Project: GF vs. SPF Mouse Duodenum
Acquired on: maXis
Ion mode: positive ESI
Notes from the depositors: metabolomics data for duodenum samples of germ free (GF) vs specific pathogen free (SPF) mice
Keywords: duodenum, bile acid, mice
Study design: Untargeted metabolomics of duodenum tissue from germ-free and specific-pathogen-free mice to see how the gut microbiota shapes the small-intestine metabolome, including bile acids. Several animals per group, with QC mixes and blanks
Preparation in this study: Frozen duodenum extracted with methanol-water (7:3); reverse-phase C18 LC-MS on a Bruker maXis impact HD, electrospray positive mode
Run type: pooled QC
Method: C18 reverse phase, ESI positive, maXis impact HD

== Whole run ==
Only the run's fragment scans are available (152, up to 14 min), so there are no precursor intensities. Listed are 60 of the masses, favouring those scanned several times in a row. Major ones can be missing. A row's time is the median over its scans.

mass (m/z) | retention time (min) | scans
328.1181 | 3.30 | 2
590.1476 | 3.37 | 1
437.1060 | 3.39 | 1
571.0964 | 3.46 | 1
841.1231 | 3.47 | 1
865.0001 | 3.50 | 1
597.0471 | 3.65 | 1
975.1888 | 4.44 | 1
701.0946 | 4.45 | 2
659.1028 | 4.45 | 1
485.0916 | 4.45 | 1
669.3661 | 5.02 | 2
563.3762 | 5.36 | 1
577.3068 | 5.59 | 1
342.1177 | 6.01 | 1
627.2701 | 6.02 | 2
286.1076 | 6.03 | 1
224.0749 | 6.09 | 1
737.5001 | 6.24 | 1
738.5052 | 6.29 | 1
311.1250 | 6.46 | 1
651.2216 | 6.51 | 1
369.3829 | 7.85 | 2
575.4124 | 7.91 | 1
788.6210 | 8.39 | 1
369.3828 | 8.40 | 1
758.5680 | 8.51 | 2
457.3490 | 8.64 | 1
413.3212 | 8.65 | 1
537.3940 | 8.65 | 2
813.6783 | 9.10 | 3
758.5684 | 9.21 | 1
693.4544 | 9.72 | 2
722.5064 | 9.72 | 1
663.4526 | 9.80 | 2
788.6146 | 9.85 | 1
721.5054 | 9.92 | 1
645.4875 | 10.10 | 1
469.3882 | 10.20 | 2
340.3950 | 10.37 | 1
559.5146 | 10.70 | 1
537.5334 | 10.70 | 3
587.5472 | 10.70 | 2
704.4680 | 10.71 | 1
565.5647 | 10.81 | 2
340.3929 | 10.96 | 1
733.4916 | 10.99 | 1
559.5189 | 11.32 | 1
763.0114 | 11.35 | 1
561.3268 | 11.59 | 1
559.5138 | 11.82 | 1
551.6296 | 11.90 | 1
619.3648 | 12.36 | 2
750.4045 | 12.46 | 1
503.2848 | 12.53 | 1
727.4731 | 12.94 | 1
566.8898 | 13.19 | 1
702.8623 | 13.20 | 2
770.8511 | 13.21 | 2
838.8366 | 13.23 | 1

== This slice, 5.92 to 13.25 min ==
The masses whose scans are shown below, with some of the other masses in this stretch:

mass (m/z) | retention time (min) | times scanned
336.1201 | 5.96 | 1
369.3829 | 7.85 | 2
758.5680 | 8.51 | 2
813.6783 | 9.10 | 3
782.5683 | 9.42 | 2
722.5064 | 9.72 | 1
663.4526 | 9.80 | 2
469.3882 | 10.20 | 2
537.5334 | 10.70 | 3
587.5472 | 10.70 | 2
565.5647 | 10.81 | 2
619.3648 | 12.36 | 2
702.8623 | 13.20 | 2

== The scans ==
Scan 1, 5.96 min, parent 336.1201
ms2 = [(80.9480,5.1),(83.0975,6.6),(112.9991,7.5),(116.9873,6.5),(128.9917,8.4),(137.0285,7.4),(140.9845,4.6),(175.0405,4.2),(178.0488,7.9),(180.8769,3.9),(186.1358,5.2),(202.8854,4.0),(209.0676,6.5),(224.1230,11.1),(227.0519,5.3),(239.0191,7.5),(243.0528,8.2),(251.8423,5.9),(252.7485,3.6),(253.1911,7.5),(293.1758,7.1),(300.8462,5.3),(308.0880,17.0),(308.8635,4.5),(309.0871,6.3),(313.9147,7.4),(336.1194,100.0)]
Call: Composition C18H19NNaO4+; not identified further. This scan alone may not settle the call.

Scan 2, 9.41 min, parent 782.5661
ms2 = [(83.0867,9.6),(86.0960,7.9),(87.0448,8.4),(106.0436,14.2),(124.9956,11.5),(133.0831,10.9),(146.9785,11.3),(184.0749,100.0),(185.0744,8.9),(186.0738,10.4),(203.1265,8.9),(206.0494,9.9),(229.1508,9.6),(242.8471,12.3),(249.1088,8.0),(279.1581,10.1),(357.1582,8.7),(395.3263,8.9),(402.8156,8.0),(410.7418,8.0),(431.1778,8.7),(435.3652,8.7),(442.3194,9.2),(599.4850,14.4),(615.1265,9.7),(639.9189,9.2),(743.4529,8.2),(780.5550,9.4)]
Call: Ion C44H81NO8P+, likely [M+H]+ of C44H80NO8P; structure open. Likely class: Glycerophospholipids.
Assigned peaks: 599.4850: C42H63O2+ | 279.1581: C16H23O4+ | 184.0749: C12H10NO+ | 87.0448: C4H7O2+ | 86.0960: C5H12N+

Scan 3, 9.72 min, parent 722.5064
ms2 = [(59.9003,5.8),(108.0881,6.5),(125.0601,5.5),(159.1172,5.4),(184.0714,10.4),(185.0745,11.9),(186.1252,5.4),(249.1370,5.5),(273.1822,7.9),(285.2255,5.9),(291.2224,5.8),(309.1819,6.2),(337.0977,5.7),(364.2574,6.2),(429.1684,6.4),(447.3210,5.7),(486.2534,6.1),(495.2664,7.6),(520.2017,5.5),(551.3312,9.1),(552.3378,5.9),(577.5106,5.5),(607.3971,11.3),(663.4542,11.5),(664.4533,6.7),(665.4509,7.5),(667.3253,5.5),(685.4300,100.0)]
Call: By mass alone: 159.1172 C12H15+, 125.0601 C7H9O2+.

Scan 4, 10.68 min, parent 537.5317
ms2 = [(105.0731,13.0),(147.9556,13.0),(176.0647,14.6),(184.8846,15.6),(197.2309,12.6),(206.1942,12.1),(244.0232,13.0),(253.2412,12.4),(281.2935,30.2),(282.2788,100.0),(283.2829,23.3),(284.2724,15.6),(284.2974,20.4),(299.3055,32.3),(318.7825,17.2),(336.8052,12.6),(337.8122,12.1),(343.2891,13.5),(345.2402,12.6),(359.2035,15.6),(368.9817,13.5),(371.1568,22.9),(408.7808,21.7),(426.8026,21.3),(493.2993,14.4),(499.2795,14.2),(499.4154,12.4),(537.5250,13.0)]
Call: Ion formula probably C34H69N2O2+. This scan alone may not settle the call. Much of the strong signal is not assigned to this ion.

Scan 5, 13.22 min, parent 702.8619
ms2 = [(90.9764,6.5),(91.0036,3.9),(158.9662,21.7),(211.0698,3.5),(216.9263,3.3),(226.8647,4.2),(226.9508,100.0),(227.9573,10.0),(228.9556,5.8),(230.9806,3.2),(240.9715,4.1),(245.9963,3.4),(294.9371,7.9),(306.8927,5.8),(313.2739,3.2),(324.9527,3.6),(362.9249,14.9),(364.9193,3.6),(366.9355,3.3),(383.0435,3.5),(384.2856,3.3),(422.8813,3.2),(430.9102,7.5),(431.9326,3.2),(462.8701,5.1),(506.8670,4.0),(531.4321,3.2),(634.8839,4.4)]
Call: Likely salt cluster ion.

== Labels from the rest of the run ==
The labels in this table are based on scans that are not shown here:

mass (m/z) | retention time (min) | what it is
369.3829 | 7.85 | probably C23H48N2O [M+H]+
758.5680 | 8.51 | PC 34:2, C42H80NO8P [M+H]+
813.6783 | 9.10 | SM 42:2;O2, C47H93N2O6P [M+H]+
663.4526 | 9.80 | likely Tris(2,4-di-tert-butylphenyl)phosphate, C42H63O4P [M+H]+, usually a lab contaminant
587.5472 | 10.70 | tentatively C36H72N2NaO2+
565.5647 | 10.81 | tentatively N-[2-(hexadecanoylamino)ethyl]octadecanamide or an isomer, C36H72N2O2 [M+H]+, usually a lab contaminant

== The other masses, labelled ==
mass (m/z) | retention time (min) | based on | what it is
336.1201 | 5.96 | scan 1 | probably C18H19NNaO4+
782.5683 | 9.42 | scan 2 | probably C44H80NO8P [M+H]+
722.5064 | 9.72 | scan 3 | not assigned
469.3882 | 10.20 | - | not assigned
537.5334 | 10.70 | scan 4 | tentatively C34H69N2O2+ (the spectrum may be mixed)
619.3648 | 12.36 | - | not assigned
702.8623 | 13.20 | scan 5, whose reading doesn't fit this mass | not assigned